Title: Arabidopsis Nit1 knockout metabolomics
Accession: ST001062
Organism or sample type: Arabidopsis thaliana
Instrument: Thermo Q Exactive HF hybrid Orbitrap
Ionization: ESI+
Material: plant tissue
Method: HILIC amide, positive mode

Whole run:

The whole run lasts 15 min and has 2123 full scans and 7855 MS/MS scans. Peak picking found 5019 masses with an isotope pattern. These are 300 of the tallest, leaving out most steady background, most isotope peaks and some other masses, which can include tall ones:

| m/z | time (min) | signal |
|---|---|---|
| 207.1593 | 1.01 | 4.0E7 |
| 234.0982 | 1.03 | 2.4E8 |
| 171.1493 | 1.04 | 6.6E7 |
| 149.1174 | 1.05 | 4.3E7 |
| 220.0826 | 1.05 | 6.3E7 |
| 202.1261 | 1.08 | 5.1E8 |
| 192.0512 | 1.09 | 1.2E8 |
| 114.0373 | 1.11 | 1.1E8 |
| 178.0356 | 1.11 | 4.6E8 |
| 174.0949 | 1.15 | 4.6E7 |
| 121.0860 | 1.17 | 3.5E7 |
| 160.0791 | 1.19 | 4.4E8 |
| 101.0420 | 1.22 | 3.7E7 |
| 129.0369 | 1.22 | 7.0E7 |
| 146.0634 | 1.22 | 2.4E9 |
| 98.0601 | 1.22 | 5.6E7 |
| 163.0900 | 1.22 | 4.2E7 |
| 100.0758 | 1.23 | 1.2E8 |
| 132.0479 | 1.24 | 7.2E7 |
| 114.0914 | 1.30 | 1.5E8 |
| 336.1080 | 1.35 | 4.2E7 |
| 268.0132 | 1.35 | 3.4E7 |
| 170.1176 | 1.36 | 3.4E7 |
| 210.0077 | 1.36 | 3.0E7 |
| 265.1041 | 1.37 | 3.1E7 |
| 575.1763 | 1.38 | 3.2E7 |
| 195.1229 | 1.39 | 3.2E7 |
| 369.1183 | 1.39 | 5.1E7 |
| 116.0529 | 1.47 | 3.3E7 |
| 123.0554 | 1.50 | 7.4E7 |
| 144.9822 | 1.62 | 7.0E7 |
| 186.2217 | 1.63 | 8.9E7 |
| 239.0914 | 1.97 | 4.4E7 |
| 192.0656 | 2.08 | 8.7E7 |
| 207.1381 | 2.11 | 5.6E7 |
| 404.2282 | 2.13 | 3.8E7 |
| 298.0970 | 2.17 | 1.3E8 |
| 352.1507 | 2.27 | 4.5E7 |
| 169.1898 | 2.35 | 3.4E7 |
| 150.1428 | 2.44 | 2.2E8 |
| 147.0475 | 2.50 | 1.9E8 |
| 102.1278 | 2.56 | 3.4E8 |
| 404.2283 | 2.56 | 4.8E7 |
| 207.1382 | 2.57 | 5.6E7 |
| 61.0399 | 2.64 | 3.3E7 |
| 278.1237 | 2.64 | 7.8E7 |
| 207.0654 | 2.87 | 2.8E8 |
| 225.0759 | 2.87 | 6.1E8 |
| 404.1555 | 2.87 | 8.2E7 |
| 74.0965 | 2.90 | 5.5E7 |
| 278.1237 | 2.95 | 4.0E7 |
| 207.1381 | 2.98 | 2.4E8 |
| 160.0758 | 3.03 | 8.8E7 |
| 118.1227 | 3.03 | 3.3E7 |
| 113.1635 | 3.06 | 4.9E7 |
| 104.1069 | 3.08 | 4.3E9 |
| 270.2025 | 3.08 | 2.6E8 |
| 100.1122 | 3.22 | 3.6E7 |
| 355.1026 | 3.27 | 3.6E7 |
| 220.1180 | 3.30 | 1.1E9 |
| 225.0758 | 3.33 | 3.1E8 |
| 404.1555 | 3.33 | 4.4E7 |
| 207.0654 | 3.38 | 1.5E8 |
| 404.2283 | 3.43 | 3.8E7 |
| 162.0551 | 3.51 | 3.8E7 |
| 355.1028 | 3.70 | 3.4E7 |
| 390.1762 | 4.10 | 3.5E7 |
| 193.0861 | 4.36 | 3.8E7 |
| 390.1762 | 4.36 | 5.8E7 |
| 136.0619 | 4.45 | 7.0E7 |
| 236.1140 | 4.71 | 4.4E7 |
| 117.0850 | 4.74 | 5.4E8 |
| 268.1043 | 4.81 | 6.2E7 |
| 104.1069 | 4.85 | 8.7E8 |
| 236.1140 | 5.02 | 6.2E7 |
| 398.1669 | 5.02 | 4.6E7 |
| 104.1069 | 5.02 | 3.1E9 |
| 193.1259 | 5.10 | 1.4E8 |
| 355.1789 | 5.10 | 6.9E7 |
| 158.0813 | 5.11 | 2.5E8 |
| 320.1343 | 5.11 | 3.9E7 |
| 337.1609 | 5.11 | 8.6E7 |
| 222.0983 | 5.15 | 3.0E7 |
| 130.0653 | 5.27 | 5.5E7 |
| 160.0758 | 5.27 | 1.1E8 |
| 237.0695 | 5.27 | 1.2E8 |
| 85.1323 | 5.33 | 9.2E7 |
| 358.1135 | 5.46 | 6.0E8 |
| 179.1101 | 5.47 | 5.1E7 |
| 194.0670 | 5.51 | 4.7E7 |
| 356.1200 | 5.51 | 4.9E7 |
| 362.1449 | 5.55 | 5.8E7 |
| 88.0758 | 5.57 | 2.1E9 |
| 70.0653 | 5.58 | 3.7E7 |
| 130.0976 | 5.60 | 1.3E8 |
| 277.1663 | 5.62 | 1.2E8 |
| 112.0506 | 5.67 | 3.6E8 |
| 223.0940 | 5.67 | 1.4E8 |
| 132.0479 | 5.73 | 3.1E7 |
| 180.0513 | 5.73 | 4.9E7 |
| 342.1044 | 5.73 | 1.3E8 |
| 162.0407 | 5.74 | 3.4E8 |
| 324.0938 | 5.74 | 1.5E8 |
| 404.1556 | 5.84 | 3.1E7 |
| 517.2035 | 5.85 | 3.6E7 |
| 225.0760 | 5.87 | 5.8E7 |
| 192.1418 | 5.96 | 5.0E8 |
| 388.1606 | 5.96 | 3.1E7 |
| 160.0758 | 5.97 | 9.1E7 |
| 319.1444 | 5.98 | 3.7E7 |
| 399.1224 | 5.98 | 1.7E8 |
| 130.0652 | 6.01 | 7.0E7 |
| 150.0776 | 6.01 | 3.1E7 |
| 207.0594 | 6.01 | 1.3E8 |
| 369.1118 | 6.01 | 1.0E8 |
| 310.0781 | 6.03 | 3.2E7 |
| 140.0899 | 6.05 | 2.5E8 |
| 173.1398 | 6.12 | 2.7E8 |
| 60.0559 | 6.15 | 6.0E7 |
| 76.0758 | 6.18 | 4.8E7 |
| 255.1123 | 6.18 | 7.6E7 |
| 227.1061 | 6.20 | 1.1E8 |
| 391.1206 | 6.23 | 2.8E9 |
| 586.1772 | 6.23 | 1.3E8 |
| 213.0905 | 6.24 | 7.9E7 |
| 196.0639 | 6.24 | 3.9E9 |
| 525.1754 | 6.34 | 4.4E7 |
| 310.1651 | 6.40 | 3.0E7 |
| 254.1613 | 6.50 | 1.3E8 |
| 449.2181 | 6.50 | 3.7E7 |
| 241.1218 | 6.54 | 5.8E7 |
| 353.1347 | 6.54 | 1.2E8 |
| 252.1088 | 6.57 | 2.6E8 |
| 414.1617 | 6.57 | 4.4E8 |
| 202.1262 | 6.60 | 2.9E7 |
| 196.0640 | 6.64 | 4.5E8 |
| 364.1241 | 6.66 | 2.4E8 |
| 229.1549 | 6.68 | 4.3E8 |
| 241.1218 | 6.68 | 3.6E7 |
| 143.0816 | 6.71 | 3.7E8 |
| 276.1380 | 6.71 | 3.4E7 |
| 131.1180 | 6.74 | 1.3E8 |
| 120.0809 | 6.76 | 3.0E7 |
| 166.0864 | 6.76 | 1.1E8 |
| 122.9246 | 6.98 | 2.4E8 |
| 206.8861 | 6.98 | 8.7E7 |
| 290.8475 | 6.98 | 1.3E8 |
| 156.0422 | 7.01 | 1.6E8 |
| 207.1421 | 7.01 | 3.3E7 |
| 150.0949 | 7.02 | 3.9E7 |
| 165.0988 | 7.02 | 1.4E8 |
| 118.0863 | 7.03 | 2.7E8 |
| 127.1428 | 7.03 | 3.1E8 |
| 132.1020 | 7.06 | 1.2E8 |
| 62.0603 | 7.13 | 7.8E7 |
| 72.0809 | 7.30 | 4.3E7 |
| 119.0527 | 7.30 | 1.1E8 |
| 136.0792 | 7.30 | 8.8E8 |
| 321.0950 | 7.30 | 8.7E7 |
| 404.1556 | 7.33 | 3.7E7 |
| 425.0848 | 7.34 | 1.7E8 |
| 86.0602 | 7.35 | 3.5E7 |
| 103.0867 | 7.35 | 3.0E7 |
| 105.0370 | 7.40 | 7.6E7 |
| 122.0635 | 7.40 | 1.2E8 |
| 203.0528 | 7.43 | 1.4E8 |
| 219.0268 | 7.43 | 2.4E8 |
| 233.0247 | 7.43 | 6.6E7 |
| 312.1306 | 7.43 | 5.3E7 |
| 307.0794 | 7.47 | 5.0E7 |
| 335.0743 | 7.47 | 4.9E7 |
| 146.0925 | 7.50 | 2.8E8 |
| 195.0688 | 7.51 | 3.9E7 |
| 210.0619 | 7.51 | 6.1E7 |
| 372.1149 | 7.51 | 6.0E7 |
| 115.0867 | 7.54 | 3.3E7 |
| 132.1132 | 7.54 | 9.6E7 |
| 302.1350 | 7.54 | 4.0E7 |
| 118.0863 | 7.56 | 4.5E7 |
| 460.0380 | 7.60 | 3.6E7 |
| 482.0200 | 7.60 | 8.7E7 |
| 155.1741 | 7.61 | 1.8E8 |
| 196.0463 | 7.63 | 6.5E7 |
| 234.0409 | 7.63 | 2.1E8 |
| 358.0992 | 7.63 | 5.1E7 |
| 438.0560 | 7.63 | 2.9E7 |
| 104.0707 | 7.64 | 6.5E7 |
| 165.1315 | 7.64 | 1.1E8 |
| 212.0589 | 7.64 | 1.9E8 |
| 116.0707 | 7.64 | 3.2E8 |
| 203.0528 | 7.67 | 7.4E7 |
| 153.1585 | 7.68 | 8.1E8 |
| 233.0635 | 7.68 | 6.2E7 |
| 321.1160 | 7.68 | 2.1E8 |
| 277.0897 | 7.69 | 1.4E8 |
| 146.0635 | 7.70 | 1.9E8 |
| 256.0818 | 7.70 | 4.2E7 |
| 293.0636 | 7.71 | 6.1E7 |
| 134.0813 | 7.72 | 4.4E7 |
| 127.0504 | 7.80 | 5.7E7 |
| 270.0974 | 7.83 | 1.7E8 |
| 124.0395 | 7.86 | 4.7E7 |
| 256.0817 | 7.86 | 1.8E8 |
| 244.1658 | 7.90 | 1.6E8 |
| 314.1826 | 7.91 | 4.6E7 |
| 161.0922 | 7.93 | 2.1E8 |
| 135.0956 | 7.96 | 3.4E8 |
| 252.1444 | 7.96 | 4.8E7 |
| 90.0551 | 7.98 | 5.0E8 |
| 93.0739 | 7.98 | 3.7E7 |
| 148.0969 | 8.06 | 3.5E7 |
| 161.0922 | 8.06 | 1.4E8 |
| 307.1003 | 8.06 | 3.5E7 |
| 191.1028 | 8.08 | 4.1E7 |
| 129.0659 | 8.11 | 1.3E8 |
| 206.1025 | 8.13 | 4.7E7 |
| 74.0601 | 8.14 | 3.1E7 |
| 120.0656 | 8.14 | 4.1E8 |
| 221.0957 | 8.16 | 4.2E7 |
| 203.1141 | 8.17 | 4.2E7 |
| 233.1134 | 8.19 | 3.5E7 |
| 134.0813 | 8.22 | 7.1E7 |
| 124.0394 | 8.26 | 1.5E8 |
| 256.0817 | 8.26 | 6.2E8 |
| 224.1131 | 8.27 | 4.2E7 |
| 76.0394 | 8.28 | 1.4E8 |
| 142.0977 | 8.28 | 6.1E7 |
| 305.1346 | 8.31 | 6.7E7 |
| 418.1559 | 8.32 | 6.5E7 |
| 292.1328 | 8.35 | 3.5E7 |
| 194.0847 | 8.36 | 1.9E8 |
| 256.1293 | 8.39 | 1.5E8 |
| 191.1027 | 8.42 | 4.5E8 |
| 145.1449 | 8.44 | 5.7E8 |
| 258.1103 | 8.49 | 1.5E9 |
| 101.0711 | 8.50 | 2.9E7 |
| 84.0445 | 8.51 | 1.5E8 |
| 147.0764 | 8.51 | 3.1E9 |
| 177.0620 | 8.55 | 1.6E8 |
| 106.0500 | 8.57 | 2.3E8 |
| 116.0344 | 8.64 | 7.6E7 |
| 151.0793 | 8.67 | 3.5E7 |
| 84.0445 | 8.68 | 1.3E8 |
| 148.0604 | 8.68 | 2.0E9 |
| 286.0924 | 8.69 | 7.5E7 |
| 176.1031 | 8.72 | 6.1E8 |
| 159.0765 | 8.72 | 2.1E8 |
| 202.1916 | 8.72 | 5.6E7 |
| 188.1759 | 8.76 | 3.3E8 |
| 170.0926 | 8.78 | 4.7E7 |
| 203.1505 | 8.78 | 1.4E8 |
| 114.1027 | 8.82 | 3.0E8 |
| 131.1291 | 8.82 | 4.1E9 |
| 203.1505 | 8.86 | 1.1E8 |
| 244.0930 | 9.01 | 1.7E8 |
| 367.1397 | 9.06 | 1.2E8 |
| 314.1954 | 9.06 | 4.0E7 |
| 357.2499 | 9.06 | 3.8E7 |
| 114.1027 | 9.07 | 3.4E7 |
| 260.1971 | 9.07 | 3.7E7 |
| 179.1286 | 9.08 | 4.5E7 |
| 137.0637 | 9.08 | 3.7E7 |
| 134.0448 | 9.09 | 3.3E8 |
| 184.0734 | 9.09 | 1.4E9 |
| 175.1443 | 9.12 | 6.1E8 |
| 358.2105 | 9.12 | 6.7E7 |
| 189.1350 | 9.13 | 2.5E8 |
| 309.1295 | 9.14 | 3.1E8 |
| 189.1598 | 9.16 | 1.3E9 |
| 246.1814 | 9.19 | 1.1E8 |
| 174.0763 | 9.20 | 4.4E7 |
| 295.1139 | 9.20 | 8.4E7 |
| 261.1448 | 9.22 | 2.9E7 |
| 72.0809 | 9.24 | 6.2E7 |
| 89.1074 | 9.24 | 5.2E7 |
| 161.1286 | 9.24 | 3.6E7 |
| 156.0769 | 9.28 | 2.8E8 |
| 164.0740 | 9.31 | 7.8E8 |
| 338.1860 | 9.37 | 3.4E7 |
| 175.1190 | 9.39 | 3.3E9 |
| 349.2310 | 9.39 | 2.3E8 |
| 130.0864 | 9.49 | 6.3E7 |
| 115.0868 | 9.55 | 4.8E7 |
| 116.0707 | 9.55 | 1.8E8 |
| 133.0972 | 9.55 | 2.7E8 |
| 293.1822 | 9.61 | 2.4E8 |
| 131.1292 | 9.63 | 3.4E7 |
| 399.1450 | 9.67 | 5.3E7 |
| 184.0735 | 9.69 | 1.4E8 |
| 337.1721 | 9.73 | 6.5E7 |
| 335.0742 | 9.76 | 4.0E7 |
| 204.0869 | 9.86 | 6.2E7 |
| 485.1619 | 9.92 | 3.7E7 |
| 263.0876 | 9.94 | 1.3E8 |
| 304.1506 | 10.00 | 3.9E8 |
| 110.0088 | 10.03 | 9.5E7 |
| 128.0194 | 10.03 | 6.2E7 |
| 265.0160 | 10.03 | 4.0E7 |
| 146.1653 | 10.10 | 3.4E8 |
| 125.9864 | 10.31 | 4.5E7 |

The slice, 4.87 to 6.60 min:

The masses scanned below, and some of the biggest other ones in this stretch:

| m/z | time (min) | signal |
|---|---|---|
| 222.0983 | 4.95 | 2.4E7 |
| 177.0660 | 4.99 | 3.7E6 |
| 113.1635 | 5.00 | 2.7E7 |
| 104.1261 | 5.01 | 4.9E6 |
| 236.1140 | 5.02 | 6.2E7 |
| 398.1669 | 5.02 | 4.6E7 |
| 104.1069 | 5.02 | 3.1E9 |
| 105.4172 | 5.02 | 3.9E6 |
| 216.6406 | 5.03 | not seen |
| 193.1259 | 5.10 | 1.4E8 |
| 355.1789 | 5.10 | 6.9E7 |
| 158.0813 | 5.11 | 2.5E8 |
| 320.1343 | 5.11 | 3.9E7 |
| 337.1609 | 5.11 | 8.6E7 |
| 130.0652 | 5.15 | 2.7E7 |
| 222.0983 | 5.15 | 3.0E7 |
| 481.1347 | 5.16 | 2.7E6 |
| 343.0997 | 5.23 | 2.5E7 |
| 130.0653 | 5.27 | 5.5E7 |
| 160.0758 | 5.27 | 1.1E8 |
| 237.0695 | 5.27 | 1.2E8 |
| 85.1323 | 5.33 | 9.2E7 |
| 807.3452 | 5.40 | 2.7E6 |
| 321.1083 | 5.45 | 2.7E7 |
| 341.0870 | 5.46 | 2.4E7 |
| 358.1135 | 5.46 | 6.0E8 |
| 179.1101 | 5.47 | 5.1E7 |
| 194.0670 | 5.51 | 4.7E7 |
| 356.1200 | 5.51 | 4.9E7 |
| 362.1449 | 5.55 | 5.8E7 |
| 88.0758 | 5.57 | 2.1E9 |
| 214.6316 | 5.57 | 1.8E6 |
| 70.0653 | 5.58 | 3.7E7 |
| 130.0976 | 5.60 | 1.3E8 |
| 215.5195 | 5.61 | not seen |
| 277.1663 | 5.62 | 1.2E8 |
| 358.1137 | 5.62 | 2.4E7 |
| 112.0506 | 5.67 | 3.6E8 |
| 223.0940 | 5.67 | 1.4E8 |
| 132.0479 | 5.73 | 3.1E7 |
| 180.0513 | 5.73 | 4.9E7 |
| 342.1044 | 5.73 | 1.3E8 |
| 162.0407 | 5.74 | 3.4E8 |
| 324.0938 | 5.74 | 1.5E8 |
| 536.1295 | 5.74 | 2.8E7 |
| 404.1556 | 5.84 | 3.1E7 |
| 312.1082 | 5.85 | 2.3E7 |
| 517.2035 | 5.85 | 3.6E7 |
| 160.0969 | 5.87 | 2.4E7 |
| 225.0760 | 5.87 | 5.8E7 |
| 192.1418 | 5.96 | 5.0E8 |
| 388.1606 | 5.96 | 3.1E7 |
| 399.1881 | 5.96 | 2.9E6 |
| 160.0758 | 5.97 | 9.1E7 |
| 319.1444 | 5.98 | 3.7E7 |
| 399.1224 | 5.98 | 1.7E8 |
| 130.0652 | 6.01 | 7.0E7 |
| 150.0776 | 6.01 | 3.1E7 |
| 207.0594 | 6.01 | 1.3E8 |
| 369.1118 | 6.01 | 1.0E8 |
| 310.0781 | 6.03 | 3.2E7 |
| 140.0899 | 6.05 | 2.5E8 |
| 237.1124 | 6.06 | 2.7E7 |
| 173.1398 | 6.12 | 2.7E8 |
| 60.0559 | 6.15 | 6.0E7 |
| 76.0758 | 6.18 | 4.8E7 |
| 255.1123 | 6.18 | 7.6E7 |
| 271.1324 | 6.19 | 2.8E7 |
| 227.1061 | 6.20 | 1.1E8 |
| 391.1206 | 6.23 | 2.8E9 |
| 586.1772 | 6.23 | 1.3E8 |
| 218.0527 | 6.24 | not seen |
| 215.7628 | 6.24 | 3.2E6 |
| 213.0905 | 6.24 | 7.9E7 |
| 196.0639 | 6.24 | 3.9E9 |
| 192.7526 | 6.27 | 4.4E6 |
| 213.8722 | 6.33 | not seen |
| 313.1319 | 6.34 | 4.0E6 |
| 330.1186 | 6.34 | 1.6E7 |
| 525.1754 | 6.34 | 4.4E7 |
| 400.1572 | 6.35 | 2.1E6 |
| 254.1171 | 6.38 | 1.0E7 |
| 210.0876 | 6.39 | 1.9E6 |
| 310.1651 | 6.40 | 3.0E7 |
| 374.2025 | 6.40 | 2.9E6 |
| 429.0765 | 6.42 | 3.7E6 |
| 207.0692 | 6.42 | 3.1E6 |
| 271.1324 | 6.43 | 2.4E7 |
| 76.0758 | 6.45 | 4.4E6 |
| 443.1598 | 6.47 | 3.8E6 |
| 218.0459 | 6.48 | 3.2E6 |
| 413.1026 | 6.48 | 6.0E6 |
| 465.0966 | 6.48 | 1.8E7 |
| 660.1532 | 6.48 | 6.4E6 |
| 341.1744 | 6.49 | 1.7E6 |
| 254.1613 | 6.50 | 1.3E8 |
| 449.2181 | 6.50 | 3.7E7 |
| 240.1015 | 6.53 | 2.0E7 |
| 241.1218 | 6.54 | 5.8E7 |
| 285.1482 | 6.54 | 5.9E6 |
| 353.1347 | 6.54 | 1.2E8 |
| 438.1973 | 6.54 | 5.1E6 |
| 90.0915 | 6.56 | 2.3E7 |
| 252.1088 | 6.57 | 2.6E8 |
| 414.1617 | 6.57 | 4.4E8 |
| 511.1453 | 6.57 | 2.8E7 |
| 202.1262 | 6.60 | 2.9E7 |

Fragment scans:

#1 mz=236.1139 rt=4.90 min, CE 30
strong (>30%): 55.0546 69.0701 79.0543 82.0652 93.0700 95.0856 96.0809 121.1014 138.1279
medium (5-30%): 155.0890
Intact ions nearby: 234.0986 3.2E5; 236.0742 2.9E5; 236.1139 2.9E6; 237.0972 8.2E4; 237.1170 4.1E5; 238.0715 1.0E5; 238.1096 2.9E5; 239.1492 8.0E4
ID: Ion formula probably C10H22NOS2+.

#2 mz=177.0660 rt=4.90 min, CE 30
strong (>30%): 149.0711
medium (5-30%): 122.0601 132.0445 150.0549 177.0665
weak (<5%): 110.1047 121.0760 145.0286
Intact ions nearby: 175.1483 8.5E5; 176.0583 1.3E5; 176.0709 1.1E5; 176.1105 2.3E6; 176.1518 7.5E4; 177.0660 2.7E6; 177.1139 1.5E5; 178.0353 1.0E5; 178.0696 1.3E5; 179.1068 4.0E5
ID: Likely formula C9H8N2O2 ([M+H]+, ion C9H9N2O2+).
Candidates for C9H8N2O2 [M+H]+, with the chance of each: N-(5-hydroxy-1H-indol-3-yl)formamide, O=CNc1c[nH]c2ccc(O)cc12: 0.48; N-(4-hydroxy-1H-indol-3-yl)formamide, O=CNc1c[nH]c2cccc(O)c12: 0.04; something else: 0.48

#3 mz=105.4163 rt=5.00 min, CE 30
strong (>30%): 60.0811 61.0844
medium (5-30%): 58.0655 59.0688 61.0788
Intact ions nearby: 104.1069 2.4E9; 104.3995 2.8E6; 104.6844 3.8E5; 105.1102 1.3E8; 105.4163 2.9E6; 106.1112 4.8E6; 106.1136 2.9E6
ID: No confident formula. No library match. The spectrum may be mixed.

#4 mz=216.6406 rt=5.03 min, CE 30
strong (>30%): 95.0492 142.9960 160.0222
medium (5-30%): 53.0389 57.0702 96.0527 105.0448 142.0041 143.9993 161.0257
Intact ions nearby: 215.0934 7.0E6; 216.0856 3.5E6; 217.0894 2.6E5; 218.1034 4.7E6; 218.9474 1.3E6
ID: No confident formula. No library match.

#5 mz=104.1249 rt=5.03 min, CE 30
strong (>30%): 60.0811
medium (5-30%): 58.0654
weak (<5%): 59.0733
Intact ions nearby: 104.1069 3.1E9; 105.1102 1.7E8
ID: Tentatively Triethylamine, CCN(CC)CC (C6H15N, [M+H]+). What was isolated is the M+2 isotope of that ion. The spectrum may be mixed.

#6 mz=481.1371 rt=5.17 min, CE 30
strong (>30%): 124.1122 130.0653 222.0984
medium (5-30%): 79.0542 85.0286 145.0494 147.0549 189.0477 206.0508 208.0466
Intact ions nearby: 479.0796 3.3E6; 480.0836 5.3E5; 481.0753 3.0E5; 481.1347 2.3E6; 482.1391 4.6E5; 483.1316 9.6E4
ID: Small ions: 147.0549 C8H7N2O+, 130.0653 C9H8N+, 124.1122 C8H14N+, 85.0286 C4H5O2+, 79.0542 C6H7+. No confident formula. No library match.

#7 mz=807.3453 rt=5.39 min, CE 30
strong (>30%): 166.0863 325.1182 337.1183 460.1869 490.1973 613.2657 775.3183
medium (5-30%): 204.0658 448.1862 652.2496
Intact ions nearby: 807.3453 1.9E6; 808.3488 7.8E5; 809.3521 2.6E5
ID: Precursor loses CH4O to 775.3183. [M+H]+ of C41H50N4O13; a weak lead is C=CC1=C(C)C(Cc2[nH]c(C3c4[nH]c(Cc5[nH]c(C=O)c(C)c5CCOC5OC(CO)C(O)C(O)C5O)c(C)c4C(=O)C3C(=O)OC)c(CCC(=O)O)c2C)NC1=O or something close to it.

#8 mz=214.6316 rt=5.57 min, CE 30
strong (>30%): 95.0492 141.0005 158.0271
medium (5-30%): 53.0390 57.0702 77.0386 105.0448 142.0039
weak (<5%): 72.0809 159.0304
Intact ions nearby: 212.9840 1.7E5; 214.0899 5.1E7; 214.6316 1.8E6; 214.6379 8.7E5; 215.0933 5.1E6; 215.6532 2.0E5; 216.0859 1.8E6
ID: No confident formula. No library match. The spectrum may be mixed.

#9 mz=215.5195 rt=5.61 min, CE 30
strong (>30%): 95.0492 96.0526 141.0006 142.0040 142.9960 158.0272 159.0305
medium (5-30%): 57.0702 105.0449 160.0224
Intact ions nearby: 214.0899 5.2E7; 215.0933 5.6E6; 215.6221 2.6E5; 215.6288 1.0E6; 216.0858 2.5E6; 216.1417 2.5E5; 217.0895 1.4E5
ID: No confident formula. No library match.

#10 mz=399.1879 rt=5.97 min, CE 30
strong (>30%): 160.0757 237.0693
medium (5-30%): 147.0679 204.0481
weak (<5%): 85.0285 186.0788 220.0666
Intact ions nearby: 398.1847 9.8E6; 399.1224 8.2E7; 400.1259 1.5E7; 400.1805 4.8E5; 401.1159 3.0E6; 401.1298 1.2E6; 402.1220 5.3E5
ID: Likely formula C16H31NO8S ([M+H]+, ion C16H32NO8S+). What was isolated is the M+1 isotope of that ion. The spectrum may be mixed.

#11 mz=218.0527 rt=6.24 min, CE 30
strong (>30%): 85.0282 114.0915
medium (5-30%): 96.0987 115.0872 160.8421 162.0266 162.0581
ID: Small ions: 85.0282 C4H5O2+. No confident formula. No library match.

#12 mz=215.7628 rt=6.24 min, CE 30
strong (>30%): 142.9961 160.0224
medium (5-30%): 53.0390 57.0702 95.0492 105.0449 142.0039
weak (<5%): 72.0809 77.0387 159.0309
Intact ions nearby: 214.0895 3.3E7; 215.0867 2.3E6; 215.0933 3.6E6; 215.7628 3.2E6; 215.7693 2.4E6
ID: No confident formula. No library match.

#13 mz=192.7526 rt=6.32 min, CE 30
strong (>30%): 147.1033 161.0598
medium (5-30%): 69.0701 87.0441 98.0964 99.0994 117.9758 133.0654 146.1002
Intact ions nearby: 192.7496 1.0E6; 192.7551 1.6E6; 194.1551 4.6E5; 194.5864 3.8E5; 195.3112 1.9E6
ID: No confident formula. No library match.

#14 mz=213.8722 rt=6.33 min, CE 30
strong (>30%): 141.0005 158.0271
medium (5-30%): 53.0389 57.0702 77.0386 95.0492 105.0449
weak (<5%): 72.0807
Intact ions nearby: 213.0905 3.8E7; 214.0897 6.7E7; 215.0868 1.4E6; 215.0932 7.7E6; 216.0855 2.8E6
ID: No confident formula. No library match.

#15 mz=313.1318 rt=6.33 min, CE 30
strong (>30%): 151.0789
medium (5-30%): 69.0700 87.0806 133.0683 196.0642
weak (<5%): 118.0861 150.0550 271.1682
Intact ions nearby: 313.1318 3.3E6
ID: Precursor loses C6H10O5 to 151.0789, C6H12O6 to 133.0683. Likely formula C12H24O7S ([M+H]+, ion C12H25O7S+).
Candidates for C12H24O7S [M+H]+, with the chance of each: C[S+]([O-])CCCCCOC1OC(CO)C(O)C(O)C1O (in silico): 0.14; something else: 0.86

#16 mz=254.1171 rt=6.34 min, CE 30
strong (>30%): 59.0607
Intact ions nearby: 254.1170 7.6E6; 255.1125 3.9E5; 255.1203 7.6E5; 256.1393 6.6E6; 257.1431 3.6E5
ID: Ion formula probably C8H20N3O4S+. A better scan would help confirm this.

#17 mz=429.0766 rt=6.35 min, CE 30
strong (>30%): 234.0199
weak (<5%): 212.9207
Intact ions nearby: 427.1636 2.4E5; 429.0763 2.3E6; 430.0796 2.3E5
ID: Ion formula probably C12H26KN2O8S2+. This ion alone may not settle the call.

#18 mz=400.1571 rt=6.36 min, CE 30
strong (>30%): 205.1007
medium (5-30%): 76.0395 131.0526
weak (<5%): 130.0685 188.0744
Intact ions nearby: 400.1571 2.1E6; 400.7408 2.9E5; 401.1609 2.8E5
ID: Small ions: 76.0395 C2H6NO2+. No confident formula. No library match.

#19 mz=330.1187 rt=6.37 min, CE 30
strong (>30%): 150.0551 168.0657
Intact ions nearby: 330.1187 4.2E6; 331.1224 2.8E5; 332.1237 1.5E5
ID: Precursor loses C6H10O5 to 168.0657, C6H12O6 to 150.0551. Likely formula C14H19NO8 ([M+H]+, ion C14H20NO8+).

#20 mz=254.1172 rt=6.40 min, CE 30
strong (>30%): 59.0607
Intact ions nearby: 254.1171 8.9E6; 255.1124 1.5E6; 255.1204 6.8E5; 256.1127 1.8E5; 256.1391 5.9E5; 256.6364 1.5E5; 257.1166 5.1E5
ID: Ion formula probably C8H20N3O4S+. A better scan would help confirm this.

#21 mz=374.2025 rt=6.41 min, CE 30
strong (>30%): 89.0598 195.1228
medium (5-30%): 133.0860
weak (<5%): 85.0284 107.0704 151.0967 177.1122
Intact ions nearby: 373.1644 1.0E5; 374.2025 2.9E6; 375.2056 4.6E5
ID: [M+NH4]+ of C14H28O10; a weak lead is OCCOCCOCCOCCOC1OC(CO)C(O)C(O)C1O or something close to it. Likely class: Organooxygen compounds.

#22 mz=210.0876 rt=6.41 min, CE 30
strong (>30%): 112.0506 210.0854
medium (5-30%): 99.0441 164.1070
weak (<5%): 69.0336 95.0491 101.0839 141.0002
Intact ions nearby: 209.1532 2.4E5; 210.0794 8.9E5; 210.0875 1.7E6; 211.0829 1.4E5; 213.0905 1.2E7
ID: Small ions: 112.0506 C4H6N3O+, 99.0441 C5H7O2+. Formula candidates: C9H12N3O3+, score 0.82. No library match.

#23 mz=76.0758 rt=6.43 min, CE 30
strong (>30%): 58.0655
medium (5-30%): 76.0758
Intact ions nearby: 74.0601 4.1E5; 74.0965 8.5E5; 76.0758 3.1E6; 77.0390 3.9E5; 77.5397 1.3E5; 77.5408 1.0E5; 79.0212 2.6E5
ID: Precursor loses H2O to 58.0655. Likely 1-Amino-2-propanol, CC(O)CN (C3H9NO, [M+H]+). Likely class: Organonitrogen compounds.
Candidates for C3H9NO [M+H]+, with the chance of each: 1-Amino-2-propanol, CC(O)CN: 0.73; 3-Amino-1-propanol, NCCCO: 0.08; Alaninol, CC(N)CO: 0.06; something else: 0.13

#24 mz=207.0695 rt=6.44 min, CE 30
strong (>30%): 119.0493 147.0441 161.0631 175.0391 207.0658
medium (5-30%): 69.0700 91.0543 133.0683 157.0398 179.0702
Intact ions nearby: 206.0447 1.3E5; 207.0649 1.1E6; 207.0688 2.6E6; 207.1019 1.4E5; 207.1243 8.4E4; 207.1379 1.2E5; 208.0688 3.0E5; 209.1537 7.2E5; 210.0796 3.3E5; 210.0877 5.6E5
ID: Precursor loses CH2O2 to 161.0631. Small ions: 91.0543 C7H7+, 69.0700 C5H9+. No confident formula. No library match.

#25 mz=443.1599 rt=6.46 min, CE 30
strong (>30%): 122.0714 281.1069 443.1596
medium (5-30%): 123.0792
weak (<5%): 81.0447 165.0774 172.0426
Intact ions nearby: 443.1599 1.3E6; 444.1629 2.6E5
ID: Precursor loses C6H10O5 to 281.1069. Ion formula probably C18H27N4O7S+.
Candidates for C18H26N4O7S [M+H]+, with the chance of each: Cc1ncc(Cn2c(C)c(CCOC3OC(CO)C(O)C(O)C3O)sc2=O)c(N)n1 (in silico): 0.17; something else: 0.83

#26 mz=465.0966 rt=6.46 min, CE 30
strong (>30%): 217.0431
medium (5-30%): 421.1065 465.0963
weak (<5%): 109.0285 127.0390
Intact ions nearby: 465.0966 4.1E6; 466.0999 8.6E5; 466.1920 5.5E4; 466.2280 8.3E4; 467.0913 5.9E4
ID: [M+H]+ of C20H20N2O9S; a weak lead is Hydroxycamalexin-#1 O-Malonylhexoside, O=C(O)CC(=O)OCC1OC(Oc2ccc3[nH]cc(-c4nccs4)c3c2)C(O)C(O)C1O or something close to it.

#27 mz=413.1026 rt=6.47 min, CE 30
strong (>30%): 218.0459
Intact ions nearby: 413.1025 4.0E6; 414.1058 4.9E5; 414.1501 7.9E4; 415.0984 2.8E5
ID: [2M+Na]+ of C6H13NO4S; a weak lead is MES, O=S(=O)(O)CCN1CCOCC1 or something close to it. This ion alone may not settle the call.

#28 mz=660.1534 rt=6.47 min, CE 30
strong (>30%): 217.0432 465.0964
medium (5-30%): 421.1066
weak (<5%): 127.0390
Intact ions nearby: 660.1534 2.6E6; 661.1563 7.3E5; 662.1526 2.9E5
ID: Formula candidates: C23H35NO19P+, score 0.11. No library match.

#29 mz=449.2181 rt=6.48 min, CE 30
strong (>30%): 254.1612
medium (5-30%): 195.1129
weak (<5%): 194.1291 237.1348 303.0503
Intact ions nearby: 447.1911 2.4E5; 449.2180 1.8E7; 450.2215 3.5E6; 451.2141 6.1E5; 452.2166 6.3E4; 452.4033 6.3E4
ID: No confident formula. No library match.

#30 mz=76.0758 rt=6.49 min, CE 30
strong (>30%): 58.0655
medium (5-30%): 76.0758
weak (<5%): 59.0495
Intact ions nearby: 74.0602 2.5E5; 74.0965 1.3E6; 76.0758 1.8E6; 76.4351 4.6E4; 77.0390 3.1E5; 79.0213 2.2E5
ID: Precursor loses H2O to 58.0655. Likely 1-Amino-2-propanol, CC(O)CN (C3H9NO, [M+H]+).
Candidates for C3H9NO [M+H]+, with the chance of each: 1-Amino-2-propanol, CC(O)CN: 0.73; 3-Amino-1-propanol, NCCCO: 0.08; Alaninol, CC(N)CO: 0.06; something else: 0.13

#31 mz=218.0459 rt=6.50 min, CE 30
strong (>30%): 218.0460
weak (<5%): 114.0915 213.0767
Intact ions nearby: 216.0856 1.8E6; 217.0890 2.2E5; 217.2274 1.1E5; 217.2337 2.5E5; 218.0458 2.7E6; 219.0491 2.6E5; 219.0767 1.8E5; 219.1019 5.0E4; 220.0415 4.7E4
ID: Comes out with scan 27, and together they fit one molecule, C6H13NO4S, as [2M+Na]+ there and [M+Na]+ here. Likely MES, O=S(=O)(O)CCN1CCOCC1 or a close isomer (C6H13NO4S, [M+Na]+). A better scan would help confirm this.
Candidates for C6H13NO4S [M+Na]+, with the chance of each: MES, O=S(=O)(O)CCN1CCOCC1: 0.16; something else: 0.84

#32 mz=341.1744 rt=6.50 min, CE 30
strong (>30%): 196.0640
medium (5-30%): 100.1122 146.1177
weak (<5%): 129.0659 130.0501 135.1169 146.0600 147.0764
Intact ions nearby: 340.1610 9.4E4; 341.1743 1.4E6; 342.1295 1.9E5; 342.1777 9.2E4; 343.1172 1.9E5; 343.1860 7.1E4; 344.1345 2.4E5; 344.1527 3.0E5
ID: Small ions: 146.1177 C7H16NO2+, 100.1122 C6H14N+. No confident formula. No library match.

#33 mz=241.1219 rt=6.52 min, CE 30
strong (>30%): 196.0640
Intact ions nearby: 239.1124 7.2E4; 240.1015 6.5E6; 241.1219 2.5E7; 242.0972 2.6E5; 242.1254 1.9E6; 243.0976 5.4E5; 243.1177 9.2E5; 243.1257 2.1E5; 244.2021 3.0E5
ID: Precursor loses C2H7N to 196.0640. Composition C8H21N2O4S+; not identified further. A better scan would help confirm this.

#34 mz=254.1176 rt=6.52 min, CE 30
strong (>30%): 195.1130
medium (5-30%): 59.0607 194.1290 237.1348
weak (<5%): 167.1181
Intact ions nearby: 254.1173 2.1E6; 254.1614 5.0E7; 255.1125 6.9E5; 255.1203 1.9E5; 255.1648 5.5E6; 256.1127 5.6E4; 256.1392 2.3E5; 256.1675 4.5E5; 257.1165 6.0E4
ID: Ion formula probably C8H20N3O4S+. A better scan would help confirm this. The spectrum may be mixed.

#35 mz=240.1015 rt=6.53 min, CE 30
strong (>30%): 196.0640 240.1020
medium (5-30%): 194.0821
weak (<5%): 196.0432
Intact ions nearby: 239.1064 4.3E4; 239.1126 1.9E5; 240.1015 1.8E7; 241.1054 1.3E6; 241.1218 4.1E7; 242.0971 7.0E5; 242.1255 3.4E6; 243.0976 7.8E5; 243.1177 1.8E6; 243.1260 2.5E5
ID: Formula candidates: C7H18N3O4S+, score 0.13. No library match.

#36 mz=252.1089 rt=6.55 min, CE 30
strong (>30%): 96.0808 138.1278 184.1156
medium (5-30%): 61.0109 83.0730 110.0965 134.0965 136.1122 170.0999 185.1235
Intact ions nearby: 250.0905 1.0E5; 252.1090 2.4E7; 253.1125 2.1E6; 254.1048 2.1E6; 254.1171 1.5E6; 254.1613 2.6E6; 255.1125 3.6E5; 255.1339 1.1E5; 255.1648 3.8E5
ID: Ion formula probably C10H22NO2S2+. This ion alone may not settle the call.

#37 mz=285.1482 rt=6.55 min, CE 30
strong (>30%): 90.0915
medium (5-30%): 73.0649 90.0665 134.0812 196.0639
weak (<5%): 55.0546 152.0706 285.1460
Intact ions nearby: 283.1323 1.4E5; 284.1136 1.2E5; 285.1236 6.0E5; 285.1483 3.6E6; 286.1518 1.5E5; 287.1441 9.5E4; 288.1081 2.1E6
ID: Small ions: 134.0812 C5H12NO3+, 90.0915 C4H12NO+, 73.0649 C4H9O+. Formula candidates: C10H25N2O5S+, score 0.37. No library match.

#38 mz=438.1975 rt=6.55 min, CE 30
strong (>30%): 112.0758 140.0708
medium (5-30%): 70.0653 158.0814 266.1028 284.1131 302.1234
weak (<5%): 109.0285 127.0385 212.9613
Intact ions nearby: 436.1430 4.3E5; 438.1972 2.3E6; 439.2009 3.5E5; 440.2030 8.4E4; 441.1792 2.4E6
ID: Likely formula C18H31NO11 ([M+H]+, ion C18H32NO11+).

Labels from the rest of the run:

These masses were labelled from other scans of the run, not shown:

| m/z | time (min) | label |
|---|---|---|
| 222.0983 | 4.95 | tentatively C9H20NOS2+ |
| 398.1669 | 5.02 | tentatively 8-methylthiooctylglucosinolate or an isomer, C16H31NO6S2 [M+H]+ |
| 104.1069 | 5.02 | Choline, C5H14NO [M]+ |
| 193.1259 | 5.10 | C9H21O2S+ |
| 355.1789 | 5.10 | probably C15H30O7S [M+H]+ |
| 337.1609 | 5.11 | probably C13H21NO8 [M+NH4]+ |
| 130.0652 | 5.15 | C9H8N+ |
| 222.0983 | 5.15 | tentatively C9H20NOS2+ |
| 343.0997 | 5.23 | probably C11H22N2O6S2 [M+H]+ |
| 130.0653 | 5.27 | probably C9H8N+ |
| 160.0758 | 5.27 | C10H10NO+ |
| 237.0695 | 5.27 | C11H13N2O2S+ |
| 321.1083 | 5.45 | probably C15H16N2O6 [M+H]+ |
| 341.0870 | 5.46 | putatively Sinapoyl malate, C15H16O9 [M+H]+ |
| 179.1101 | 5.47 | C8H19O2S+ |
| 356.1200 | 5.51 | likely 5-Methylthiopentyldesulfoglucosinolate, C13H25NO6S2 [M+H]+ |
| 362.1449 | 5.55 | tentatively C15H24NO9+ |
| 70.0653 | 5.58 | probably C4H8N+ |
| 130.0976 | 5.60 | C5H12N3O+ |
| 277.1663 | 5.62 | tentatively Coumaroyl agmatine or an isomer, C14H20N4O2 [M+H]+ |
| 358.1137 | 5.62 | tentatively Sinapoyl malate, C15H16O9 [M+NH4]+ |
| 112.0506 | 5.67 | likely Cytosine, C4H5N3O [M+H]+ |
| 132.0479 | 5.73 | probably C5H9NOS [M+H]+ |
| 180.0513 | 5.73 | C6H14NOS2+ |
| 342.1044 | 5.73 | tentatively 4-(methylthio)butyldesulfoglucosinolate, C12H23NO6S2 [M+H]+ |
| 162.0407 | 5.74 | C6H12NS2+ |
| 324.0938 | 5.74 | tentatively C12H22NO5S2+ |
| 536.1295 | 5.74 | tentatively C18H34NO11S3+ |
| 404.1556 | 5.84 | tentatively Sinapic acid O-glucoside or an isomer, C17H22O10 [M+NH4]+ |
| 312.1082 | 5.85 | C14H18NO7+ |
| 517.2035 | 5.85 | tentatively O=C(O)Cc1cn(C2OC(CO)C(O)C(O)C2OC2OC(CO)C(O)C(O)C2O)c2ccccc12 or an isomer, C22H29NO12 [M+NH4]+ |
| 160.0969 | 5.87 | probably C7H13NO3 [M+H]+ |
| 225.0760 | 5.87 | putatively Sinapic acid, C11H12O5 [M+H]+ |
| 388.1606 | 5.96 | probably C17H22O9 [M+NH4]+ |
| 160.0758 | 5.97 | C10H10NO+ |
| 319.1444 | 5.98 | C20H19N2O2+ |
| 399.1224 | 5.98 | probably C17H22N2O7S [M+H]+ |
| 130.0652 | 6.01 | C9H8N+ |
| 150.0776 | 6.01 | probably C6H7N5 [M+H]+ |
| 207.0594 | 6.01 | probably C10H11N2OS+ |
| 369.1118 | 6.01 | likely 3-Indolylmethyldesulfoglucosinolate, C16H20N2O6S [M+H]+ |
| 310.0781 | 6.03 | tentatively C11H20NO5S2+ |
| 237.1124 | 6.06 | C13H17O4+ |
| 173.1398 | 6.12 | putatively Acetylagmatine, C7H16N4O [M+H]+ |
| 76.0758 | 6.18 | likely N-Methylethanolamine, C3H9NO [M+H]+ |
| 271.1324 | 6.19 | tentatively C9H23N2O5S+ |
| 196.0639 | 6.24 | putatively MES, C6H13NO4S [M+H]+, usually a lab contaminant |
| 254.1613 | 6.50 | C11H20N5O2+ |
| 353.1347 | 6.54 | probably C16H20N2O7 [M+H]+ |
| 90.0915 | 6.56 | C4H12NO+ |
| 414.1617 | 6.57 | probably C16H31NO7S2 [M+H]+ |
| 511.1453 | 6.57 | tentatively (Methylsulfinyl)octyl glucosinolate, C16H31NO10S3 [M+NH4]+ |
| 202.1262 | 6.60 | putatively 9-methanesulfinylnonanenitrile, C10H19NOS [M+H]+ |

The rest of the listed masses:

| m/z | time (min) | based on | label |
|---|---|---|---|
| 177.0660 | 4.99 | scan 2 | probably C9H8N2O2 [M+H]+ |
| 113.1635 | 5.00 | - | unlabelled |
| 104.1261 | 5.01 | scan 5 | perhaps an isotope peak of C6H16N+ |
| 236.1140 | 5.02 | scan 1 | tentatively C10H22NOS2+ |
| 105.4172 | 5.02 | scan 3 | unlabelled |
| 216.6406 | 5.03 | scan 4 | unlabelled |
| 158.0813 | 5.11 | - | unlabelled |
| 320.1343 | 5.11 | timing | probably [M+H]+ of the molecule that gives 337.1609 (C13H21NO8) |
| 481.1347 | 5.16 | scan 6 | unlabelled |
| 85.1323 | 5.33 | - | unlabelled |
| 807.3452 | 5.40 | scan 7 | tentatively C=CC1=C(C)C(Cc2[nH]c(C3c4[nH]c(Cc5[nH]c(C=O)c(C)c5CCOC5OC(CO)C(O)C(O)C5O)c(C)c4C(=O)C3C(=O)OC)c(CCC(=O)O)c2C)NC1=O or an isomer, C41H50N4O13 [M+H]+ |
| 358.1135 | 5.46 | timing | probably [M+NH4]+ of the molecule that gives 341.0870 (putatively Sinapoyl malate) |
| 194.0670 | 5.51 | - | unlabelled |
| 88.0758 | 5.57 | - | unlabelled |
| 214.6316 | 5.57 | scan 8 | unlabelled |
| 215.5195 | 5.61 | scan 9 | unlabelled |
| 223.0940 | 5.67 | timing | probably [2M+H]+ of the molecule that gives 112.0506 (likely Cytosine) |
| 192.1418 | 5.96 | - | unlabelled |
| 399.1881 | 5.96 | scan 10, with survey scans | probably an isotope peak of 398.1848 |
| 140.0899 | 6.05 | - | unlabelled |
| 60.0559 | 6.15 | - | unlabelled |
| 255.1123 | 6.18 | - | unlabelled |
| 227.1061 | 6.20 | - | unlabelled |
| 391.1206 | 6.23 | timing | probably [2M+H]+ of the molecule that gives 196.0639 (putatively MES), usually a lab contaminant |
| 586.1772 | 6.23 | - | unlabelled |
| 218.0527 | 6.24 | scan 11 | unlabelled |
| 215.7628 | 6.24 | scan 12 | unlabelled |
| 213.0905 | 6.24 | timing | probably [M+NH4]+ of the molecule that gives 196.0639 (putatively MES), usually a lab contaminant |
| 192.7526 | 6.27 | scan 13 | unlabelled |
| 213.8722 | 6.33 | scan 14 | unlabelled |
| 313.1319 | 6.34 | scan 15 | probably C12H24O7S [M+H]+ |
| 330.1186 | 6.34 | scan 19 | probably C14H19NO8 [M+H]+ |
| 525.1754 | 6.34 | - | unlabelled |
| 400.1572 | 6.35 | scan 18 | unlabelled |
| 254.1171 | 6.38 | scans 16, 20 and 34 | tentatively C8H20N3O4S+ |
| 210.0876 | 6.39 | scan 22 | unlabelled |
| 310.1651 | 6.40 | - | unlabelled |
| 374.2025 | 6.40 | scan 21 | tentatively OCCOCCOCCOCCOC1OC(CO)C(O)C(O)C1O or an isomer, C14H28O10 [M+NH4]+, usually a lab contaminant |
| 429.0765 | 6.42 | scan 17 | tentatively C12H26KN2O8S2+ |
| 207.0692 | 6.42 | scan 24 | unlabelled |
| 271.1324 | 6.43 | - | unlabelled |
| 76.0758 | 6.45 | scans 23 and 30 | likely 1-Amino-2-propanol, C3H9NO [M+H]+ |
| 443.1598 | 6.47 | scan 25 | tentatively C18H27N4O7S+ |
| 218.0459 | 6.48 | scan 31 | likely MES or an isomer, C6H13NO4S [M+Na]+, usually a lab contaminant |
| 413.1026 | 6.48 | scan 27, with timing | probably [2M+Na]+ of the molecule that gives 218.0459 (likely MES or an isomer), usually a lab contaminant |
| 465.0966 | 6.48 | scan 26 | tentatively Hydroxycamalexin-#1 O-Malonylhexoside or an isomer, C20H20N2O9S [M+H]+ |
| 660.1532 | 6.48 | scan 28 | unlabelled |
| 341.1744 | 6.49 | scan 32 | unlabelled |
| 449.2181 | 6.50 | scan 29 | unlabelled |
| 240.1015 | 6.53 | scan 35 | unlabelled |
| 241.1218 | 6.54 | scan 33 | probably C8H21N2O4S+ |
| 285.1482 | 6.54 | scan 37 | unlabelled |
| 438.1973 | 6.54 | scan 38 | probably C18H31NO11 [M+H]+ |
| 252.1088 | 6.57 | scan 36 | tentatively C10H22NO2S2+ |

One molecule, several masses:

- At 5.11 min, 2 masses probably come from one molecule, C13H21NO8: 337.1609 [M+NH4]+ and 320.1343 [M+H]+.
- At 5.46 min, 2 masses probably come from one molecule, putatively Sinapoyl malate (C15H16O9): 341.0870 [M+H]+ and 358.1135 [M+NH4]+.
- At 5.67 min, 2 masses probably come from one molecule, likely Cytosine (C4H5N3O): 112.0506 [M+H]+ and 223.0940 [2M+H]+.
- At 6.24 min, 3 masses probably come from one molecule, putatively MES (C6H13NO4S), usually a lab contaminant: 196.0639 [M+H]+, 213.0905 [M+NH4]+ and 391.1206 [2M+H]+.
- At 6.48 min, 2 masses probably come from one molecule, likely MES or an isomer (C6H13NO4S), usually a lab contaminant: 218.0459 [M+Na]+ and 413.1026 [2M+Na]+.